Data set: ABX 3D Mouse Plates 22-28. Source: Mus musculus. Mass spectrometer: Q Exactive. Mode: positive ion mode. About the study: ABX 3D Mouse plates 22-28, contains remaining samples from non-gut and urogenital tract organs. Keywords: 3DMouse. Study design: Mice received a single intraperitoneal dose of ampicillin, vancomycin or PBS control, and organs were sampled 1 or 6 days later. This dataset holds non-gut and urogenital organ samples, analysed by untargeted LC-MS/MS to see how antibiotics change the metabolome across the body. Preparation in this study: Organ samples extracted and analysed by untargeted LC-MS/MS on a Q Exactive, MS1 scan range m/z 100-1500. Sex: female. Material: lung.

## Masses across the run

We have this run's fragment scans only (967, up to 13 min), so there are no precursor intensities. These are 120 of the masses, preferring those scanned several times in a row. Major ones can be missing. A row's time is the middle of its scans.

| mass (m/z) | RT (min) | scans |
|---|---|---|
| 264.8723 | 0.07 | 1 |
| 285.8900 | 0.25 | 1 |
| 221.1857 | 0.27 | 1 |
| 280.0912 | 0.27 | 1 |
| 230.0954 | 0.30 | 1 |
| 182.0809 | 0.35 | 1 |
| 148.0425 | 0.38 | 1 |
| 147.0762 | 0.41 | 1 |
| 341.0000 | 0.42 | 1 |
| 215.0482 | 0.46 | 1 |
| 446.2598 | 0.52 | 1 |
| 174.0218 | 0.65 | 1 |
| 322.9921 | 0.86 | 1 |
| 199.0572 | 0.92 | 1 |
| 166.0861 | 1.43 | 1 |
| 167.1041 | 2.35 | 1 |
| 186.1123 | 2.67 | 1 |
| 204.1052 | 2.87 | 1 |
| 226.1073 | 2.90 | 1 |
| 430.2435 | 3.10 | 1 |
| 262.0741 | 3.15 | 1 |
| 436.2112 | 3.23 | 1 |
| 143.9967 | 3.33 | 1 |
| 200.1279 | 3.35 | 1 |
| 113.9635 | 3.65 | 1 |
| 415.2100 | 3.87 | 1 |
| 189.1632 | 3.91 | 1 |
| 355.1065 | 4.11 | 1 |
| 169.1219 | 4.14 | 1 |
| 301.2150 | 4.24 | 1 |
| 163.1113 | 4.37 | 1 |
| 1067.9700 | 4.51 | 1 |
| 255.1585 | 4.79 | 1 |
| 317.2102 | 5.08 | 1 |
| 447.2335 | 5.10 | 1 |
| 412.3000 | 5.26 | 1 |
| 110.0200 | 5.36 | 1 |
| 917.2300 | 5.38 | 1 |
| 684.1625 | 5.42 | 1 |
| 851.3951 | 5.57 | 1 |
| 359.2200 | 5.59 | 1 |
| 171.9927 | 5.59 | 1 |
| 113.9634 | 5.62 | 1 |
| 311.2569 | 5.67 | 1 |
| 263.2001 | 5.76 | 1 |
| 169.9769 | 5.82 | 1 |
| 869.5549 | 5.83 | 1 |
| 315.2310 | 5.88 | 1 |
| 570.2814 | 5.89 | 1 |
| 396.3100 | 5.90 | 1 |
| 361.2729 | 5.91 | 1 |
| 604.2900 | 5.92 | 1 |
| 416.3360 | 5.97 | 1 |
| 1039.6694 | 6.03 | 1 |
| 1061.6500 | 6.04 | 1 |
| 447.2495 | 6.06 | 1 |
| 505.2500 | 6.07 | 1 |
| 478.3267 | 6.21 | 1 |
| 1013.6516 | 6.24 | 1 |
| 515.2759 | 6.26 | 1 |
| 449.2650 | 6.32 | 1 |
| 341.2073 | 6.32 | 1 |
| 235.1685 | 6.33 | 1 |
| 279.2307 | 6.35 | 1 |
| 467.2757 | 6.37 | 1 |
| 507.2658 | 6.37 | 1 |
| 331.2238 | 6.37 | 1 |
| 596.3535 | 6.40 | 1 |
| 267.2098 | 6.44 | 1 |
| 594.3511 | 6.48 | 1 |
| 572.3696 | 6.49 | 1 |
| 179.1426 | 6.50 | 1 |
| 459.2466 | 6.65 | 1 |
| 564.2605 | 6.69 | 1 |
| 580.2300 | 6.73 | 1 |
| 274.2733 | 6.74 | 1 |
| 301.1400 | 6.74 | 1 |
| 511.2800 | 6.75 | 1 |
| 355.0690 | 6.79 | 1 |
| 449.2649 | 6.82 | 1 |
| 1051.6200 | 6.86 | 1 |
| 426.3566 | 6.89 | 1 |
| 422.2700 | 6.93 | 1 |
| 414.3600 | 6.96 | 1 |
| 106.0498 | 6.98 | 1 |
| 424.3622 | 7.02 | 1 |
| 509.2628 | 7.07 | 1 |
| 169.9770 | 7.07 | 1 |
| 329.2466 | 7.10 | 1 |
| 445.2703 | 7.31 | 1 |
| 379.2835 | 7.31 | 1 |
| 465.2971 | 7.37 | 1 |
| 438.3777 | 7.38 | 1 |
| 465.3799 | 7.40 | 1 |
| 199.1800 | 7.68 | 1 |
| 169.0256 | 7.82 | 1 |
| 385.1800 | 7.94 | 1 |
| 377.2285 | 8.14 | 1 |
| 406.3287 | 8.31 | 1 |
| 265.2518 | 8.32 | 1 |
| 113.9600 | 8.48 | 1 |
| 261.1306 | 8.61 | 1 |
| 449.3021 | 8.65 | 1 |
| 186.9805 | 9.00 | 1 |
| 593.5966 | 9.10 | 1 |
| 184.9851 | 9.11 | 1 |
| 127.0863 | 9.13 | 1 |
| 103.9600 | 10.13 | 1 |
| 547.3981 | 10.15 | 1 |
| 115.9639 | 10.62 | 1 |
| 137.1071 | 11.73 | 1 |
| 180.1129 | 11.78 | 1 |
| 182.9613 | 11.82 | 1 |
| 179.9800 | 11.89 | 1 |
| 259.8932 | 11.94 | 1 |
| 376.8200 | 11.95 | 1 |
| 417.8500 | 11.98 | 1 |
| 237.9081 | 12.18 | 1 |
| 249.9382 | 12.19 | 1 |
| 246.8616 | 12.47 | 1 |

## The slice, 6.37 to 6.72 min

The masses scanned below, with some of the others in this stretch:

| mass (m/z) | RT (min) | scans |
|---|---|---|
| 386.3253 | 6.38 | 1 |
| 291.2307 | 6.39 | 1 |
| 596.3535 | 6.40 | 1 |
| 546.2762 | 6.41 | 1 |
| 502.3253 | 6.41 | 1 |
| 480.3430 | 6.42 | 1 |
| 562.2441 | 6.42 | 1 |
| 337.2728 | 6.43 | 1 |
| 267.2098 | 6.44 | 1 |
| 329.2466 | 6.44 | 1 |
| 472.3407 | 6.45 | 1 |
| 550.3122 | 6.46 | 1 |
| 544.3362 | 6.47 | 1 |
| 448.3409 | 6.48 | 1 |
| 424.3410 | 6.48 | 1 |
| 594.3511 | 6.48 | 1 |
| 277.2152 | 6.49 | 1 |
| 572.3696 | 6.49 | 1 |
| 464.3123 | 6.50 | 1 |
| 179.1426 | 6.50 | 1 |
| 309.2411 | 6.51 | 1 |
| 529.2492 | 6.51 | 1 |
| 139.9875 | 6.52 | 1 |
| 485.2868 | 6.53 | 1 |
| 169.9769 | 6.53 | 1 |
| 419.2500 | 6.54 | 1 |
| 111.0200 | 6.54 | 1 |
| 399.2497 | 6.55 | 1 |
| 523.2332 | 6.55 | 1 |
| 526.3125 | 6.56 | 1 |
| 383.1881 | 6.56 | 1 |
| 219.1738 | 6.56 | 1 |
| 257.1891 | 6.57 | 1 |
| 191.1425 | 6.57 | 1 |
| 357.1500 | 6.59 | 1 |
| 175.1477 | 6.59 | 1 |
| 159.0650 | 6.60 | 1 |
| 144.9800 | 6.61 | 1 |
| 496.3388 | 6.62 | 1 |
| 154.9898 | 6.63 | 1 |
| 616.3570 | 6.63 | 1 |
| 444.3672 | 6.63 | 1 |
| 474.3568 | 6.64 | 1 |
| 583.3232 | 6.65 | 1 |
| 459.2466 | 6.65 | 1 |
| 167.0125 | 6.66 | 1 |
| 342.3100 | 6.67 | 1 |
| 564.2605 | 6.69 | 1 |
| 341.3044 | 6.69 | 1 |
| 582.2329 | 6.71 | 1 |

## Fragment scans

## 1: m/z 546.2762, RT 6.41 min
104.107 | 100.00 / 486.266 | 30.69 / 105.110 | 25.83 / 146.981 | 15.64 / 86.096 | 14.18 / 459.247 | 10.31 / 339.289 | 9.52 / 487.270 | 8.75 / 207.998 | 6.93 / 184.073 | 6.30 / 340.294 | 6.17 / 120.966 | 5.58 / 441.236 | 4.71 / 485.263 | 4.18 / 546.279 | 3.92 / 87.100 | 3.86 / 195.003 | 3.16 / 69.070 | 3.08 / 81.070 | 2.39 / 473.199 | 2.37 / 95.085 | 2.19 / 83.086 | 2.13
A weak lead: LPS 18:1, C24H46NO9P, [M+Na]+. Another ion of the same compound would help confirm this.
Peak formulas, by exact mass:
- 546.279: C24H46NNaO9P+ (precursor)
- 485.263: C23H43NaO7P+ (loss of CH3NO2)
- 459.247: C21H41NaO7P+ (loss of C3H5NO2)
- 441.236: C21H39NaO6P+
- 339.289: C21H39O3+
- 207.998: C3H8NNaO6P+
- 146.981: C2H5NaO4P+
- 104.107: C5H14NO+
- 86.096: C5H12N+

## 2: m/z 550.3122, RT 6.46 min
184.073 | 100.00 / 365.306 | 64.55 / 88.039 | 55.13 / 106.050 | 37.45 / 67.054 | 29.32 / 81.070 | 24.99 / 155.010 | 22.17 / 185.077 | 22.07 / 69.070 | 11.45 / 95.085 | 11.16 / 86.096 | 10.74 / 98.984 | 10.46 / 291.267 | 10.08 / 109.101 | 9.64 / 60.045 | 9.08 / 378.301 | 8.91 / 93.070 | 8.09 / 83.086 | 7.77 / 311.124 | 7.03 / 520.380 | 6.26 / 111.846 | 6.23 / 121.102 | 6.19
Likely the lipid LPS 20:2 (C26H48NO9P, [M+H]+).
Peak formulas, by exact mass:
- 378.301: C23H40NO3+
- 311.124: C12H24O7P+
- 291.267: C20H35O+
- 184.073: C5H15NO4P+
- 155.010: C3H8O5P+
- 121.102: C9H13+
- 109.101: C8H13+
- 106.050: C3H8NO3+
- 98.984: H4O4P+
- 95.085: C7H11+
- 93.070: C7H9+
- 88.039: C3H6NO2+
- 86.096: C5H12N+
- 83.086: C6H11+
- 81.070: C6H9+
- 69.070: C5H9+
- 67.054: C5H7+
- 60.045: C2H6NO+

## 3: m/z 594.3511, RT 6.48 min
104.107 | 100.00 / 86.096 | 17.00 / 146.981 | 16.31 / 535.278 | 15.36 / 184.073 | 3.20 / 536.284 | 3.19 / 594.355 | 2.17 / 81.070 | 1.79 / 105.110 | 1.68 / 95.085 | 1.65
A weak lead: LPC 22:4, C30H54NO7P, [M+Na]+.
Peak formulas, by exact mass:
- 594.355: C30H54NNaO7P+ (precursor)
- 535.278: C27H45NaO7P+ (loss of C3H9N)
- 146.981: C2H5NaO4P+
- 104.107: C5H14NO+
- 86.096: C5H12N+

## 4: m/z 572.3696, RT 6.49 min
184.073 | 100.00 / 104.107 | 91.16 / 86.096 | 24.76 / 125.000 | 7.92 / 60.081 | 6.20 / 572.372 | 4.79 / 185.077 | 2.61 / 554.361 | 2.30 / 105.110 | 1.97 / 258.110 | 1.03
Elutes with scan 3, and the two masses fit one molecule, C30H54NO7P, as [M+Na]+ there and [M+H]+ here. lysophosphatidylcholine; LPC 22:4; C30H54NO7P; [M+H]+.
Peak formulas, by exact mass:
- 572.372: C30H55NO7P+ (precursor)
- 184.073: C5H15NO4P+
- 125.000: C2H6O4P+
- 104.107: C5H14NO+
- 86.096: C5H12N+
- 60.081: C3H10N+

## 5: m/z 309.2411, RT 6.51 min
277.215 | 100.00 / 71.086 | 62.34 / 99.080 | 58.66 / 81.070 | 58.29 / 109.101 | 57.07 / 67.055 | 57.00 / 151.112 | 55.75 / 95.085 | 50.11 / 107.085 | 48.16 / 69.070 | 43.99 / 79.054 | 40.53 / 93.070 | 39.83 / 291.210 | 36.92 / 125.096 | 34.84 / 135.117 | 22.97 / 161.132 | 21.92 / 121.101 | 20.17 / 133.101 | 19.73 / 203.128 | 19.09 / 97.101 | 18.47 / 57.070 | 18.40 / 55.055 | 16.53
A weak lead: FA 18:3;O methyl ester, C19H32O3, [M+H]+.
Peak formulas, by exact mass:
- 277.215: C18H29O2+ (loss of CH4O)
- 161.132: C12H17+
- 151.112: C10H15O+
- 135.117: C10H15+
- 133.101: C10H13+
- 125.096: C8H13O+
- 121.101: C9H13+
- 109.101: C8H13+
- 107.085: C8H11+
- 99.080: C6H11O+
- 97.101: C7H13+
- 95.085: C7H11+
- 93.070: C7H9+
- 81.070: C6H9+
- 79.054: C6H7+
- 71.086: C5H11+
- 69.070: C5H9+
- 67.055: C5H7+
- 57.070: C4H9+
- 55.055: C4H7+

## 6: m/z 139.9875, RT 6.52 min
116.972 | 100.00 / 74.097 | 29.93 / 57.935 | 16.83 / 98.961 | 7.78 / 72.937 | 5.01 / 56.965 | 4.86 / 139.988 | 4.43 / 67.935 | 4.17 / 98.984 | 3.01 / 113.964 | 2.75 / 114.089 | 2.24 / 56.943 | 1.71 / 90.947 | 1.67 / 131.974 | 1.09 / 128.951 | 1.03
Likely inorganic or metal-containing ion.

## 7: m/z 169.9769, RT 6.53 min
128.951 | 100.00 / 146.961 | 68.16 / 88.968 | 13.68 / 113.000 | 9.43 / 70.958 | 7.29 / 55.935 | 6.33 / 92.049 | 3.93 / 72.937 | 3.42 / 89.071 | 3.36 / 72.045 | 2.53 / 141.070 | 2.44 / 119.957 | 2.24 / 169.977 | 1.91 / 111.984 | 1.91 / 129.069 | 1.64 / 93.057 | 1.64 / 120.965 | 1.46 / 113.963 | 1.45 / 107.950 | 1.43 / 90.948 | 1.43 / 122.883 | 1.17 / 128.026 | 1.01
Likely inorganic or metal-containing ion.

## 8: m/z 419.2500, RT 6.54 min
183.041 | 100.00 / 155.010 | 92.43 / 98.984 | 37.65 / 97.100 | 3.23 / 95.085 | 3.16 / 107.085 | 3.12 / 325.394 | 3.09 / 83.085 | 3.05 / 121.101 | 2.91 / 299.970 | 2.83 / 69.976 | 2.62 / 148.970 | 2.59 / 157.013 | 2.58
Ranked ion formulas (unconfirmed): C21H36N2NaO5+ 0.14.

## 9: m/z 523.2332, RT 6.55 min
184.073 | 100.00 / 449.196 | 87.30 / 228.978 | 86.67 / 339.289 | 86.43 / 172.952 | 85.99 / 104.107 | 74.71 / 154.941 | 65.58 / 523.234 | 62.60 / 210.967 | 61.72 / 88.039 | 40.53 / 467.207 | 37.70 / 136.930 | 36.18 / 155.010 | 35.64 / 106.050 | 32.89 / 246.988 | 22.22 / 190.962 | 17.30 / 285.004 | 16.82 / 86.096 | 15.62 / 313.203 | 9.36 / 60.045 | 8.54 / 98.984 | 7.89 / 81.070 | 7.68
Low-mass fragments fit 106.050 C3H8NO3+, 104.107 C5H14NO+, 88.039 C3H6NO2+, 86.096 C5H12N+, 81.070 C6H9+, 60.045 C2H6NO+. Commonly read as 104.107 (choline), though other structures fit.

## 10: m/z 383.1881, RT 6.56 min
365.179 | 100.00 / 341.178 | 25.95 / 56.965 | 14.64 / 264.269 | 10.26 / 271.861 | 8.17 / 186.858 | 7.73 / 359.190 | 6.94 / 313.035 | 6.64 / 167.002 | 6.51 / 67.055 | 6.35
Neutral losses: H2O to 365.179, C2H2O to 341.178. Low-mass fragments fit 67.055 C5H7+.

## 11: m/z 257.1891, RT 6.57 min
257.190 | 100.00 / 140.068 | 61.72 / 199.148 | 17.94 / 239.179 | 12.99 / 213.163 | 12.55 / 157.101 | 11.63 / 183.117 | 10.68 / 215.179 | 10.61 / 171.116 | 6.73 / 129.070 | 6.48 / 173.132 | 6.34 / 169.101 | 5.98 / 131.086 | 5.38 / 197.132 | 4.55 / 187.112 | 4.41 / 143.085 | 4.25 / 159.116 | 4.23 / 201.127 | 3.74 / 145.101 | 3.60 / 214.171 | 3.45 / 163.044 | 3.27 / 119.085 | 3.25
Composition C18H25O+; not identified further.
Peak formulas, by exact mass:
- 257.190: C18H25O+ (precursor)
- 239.179: C18H23+ (loss of H2O)
- 215.179: C16H23+ (loss of C2H2O)
- 213.163: C16H21+ (loss of C2H4O)
- 201.127: C14H17O+ (loss of C4H8)
- 199.148: C15H19+ (loss of C3H6O)
- 197.132: C15H17+ (loss of C3H8O)
- 187.112: C13H15O+ (loss of C5H10)
- 183.117: C14H15+ (loss of C4H10O)
- 173.132: C13H17+ (loss of C5H8O)
- 171.116: C13H15+ (loss of C5H10O)
- 169.101: C13H13+ (loss of C5H12O)
- 159.116: C12H15+ (loss of C6H10O)
- 157.101: C12H13+
- 145.101: C11H13+
- 143.085: C11H11+
- 131.086: C10H11+
- 129.070: C10H9+
- 119.085: C9H11+

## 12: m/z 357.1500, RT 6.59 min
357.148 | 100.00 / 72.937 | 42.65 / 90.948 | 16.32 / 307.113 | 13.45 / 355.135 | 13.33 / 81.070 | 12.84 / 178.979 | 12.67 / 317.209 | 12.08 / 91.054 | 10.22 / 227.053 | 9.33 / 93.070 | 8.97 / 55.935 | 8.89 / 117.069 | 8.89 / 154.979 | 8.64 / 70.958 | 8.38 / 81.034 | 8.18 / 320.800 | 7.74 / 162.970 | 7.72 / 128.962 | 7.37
Likely iron adduct ion: FeC17H32NOCl+.

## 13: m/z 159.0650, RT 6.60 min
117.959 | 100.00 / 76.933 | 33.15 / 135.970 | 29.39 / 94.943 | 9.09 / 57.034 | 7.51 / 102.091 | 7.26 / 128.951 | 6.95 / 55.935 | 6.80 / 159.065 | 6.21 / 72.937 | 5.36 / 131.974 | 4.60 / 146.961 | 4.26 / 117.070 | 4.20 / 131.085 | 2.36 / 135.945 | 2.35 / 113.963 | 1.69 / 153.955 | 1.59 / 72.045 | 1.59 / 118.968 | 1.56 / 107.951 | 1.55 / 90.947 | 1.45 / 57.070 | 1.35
Best ion formula, uncertain: C7H11O4+. A better scan would help confirm this. Much of the strong signal is not assigned to this ion.

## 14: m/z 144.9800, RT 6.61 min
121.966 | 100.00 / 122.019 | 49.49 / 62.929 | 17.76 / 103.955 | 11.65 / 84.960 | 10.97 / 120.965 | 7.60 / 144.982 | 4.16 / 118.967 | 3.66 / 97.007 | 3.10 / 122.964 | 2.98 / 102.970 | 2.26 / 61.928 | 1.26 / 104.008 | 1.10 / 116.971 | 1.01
Likely inorganic or metal-containing ion.

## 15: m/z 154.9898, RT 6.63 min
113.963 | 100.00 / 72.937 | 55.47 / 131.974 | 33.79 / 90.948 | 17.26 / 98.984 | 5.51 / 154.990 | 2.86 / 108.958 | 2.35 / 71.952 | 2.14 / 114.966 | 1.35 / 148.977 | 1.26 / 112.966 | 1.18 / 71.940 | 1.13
Likely inorganic or metal-containing ion.

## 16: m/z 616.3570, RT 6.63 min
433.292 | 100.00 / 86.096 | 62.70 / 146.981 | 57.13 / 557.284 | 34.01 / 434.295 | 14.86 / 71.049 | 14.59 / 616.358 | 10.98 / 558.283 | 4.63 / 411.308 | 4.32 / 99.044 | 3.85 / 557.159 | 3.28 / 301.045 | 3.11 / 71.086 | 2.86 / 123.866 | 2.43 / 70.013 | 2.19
A weak lead: PC 21:1;O, C29H56NO9P, [M+Na]+.
Peak formulas, by exact mass:
- 616.358: C29H56NNaO9P+ (precursor)
- 557.284: C26H47NaO9P+ (loss of C3H9N)
- 433.292: C24H42NaO5+
- 146.981: C2H5NaO4P+
- 86.096: C5H12N+
- 71.049: C4H7O+

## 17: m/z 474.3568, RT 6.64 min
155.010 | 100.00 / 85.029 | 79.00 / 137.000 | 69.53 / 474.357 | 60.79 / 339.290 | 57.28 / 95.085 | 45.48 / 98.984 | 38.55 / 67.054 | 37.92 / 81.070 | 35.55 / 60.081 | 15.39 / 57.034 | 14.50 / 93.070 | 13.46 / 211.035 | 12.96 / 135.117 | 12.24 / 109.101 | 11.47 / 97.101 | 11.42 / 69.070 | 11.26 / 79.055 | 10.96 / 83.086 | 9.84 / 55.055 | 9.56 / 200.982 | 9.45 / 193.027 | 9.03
Composition C29H48NO4+; not identified further. Class: Fatty Acyls.
Peak formulas, by exact mass:
- 474.357: C29H48NO4+ (precursor)
- 339.290: C24H37N+•
- 135.117: C10H15+
- 109.101: C8H13+
- 97.101: C7H13+
- 95.085: C7H11+
- 93.070: C7H9+
- 85.029: C4H5O2+
- 83.086: C6H11+
- 81.070: C6H9+
- 79.055: C6H7+
- 69.070: C5H9+
- 67.054: C5H7+
- 60.081: C3H10N+
- 57.034: C3H5O+
- 55.055: C4H7+

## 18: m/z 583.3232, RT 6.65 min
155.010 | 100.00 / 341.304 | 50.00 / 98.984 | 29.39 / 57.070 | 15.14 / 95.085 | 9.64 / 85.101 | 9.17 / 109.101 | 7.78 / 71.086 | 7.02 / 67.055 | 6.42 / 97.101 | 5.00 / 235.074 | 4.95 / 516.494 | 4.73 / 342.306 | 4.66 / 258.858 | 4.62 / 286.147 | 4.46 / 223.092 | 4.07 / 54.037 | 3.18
Likely the lipid LPI 18:0 (C27H53O12P, [M+H-H2O]+).
Peak formulas, by exact mass:
- 341.304: C21H41O3+
- 235.074: C16H11O2+
- 155.010: C3H8O5P+
- 109.101: C8H13+
- 98.984: H4O4P+
- 97.101: C7H13+
- 95.085: C7H11+
- 85.101: C6H13+
- 71.086: C5H11+
- 67.055: C5H7+
- 57.070: C4H9+

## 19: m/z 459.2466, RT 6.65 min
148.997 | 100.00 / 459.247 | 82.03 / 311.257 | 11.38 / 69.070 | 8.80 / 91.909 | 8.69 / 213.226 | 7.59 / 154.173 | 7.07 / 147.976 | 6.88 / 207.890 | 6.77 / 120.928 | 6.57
Best ion formula, uncertain: C21H41NaO7P+. A better scan would help confirm this.
Peak formulas, by exact mass:
- 459.247: C21H41NaO7P+ (precursor)
- 311.257: C19H35O3+
- 148.997: C2H7NaO4P+
- 69.070: C5H9+

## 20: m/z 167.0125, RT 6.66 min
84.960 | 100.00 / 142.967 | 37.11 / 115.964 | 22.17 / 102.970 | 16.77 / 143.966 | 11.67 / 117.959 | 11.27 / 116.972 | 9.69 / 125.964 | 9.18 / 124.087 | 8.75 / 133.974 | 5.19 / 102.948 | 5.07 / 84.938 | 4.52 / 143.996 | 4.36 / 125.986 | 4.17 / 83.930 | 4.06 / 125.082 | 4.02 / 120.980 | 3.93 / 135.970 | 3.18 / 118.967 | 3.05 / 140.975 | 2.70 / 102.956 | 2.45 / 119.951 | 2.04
Likely inorganic or metal-containing ion.

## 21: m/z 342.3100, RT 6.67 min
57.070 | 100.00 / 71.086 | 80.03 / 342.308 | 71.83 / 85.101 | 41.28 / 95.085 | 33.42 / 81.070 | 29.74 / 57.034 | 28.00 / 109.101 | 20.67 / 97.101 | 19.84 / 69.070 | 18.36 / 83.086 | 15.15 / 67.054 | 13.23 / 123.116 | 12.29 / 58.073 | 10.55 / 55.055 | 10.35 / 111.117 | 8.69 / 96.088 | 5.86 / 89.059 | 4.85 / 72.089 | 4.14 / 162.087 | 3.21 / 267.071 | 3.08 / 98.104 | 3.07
Ranked ion formulas (unconfirmed): C19H40N3O2+ 0.32. Low-mass fragments fit 123.116 C9H15+, 111.117 C8H15+, 109.101 C8H13+, 97.101 C7H13+, 95.085 C7H11+, 85.101 C6H13+, 83.086 C6H11+, 81.070 C6H9+, 71.086 C5H11+, 69.070 C5H9+, 67.054 C5H7+, 57.070 C4H9+, 57.034 C3H5O+, 55.055 C4H7+.

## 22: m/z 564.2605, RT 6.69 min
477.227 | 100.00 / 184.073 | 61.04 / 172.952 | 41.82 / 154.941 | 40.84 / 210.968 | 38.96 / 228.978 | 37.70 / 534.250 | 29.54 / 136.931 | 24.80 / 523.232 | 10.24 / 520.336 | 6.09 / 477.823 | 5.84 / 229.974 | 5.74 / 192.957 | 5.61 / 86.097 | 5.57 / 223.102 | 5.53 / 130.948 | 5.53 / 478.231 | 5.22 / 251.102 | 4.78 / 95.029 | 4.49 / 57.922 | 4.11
Neutral losses: CH2O to 534.250. Low-mass fragments fit 86.097 C5H12N+.

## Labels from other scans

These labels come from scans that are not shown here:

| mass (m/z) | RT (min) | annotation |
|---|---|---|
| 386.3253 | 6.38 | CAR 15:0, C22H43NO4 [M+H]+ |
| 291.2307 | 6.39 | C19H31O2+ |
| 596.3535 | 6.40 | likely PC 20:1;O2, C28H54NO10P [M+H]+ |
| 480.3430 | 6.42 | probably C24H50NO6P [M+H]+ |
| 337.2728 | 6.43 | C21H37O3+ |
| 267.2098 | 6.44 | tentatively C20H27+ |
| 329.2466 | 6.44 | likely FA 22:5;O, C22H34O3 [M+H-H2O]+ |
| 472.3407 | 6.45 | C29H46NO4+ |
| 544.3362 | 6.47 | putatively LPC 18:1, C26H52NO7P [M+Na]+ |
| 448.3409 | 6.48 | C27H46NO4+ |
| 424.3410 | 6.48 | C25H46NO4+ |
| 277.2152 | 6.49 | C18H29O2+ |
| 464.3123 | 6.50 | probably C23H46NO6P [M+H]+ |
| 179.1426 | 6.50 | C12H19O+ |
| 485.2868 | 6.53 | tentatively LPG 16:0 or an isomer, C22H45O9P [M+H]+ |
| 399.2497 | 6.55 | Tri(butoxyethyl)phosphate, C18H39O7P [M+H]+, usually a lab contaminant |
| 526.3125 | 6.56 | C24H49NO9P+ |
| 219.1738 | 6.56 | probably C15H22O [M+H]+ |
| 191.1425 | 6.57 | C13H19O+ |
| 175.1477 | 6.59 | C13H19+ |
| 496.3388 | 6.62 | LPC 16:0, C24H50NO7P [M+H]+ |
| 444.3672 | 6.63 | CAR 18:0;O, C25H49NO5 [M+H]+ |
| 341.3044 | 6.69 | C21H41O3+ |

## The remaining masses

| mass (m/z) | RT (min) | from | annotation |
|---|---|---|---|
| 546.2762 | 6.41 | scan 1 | tentatively LPS 18:1, C24H46NO9P [M+Na]+ |
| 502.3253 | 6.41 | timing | probably [M+Na]+ of the molecule that gives 480.3430 (C24H50NO6P) |
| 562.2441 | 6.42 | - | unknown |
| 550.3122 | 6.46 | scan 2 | likely LPS 20:2, C26H48NO9P [M+H]+ |
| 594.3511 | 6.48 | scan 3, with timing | probably [M+Na]+ of the molecule that gives 572.3696 (LPC 22:4) |
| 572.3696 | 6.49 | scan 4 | LPC 22:4, C30H54NO7P [M+H]+ |
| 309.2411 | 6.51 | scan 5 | tentatively FA 18:3;O methyl ester, C19H32O3 [M+H]+ |
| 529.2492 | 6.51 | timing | probably [M+2Na-H]+ of the molecule that gives 485.2868 (tentatively LPG 16:0 or an isomer) |
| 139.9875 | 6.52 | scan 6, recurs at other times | probably an inorganic or metal-containing ion (perhaps background, or a peak's tail) |
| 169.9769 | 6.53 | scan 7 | probably an inorganic or metal-containing ion |
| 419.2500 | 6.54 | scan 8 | unknown |
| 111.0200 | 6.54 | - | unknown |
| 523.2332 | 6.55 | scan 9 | unknown |
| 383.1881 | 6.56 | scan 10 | unknown |
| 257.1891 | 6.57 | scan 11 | C18H25O+ |
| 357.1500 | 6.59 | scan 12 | probably an iron adduct ion |
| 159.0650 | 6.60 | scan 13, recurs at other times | tentatively C7H11O4+ (the spectrum may be mixed) (perhaps background, or a peak's tail) |
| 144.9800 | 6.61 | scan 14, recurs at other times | probably an inorganic or metal-containing ion (perhaps background, or a peak's tail) |
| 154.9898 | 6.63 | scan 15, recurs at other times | probably an inorganic or metal-containing ion (perhaps background, or a peak's tail) |
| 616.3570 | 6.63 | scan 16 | tentatively PC 21:1;O, C29H56NO9P [M+Na]+ |
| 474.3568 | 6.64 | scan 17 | C29H48NO4+ |
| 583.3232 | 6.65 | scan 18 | likely LPI 18:0, C27H53O12P [M+H-H2O]+ |
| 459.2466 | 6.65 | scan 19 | tentatively C21H41NaO7P+ |
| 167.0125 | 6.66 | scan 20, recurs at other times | probably an inorganic or metal-containing ion (perhaps background, or a peak's tail) |
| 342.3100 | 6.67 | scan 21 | unknown |
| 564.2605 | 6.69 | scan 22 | unknown |
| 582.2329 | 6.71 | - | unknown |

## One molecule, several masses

- At 6.42 min, 2 masses probably come from one molecule, C24H50NO6P: 480.3430 [M+H]+ and 502.3253 [M+Na]+.
- At 6.49 min, 2 masses probably come from one molecule, LPC 22:4 (C30H54NO7P): 572.3696 [M+H]+ and 594.3511 [M+Na]+.
- At 6.53 min, 2 masses probably come from one molecule, tentatively LPG 16:0 or an isomer (C22H45O9P): 485.2868 [M+H]+ and 529.2492 [M+2Na-H]+.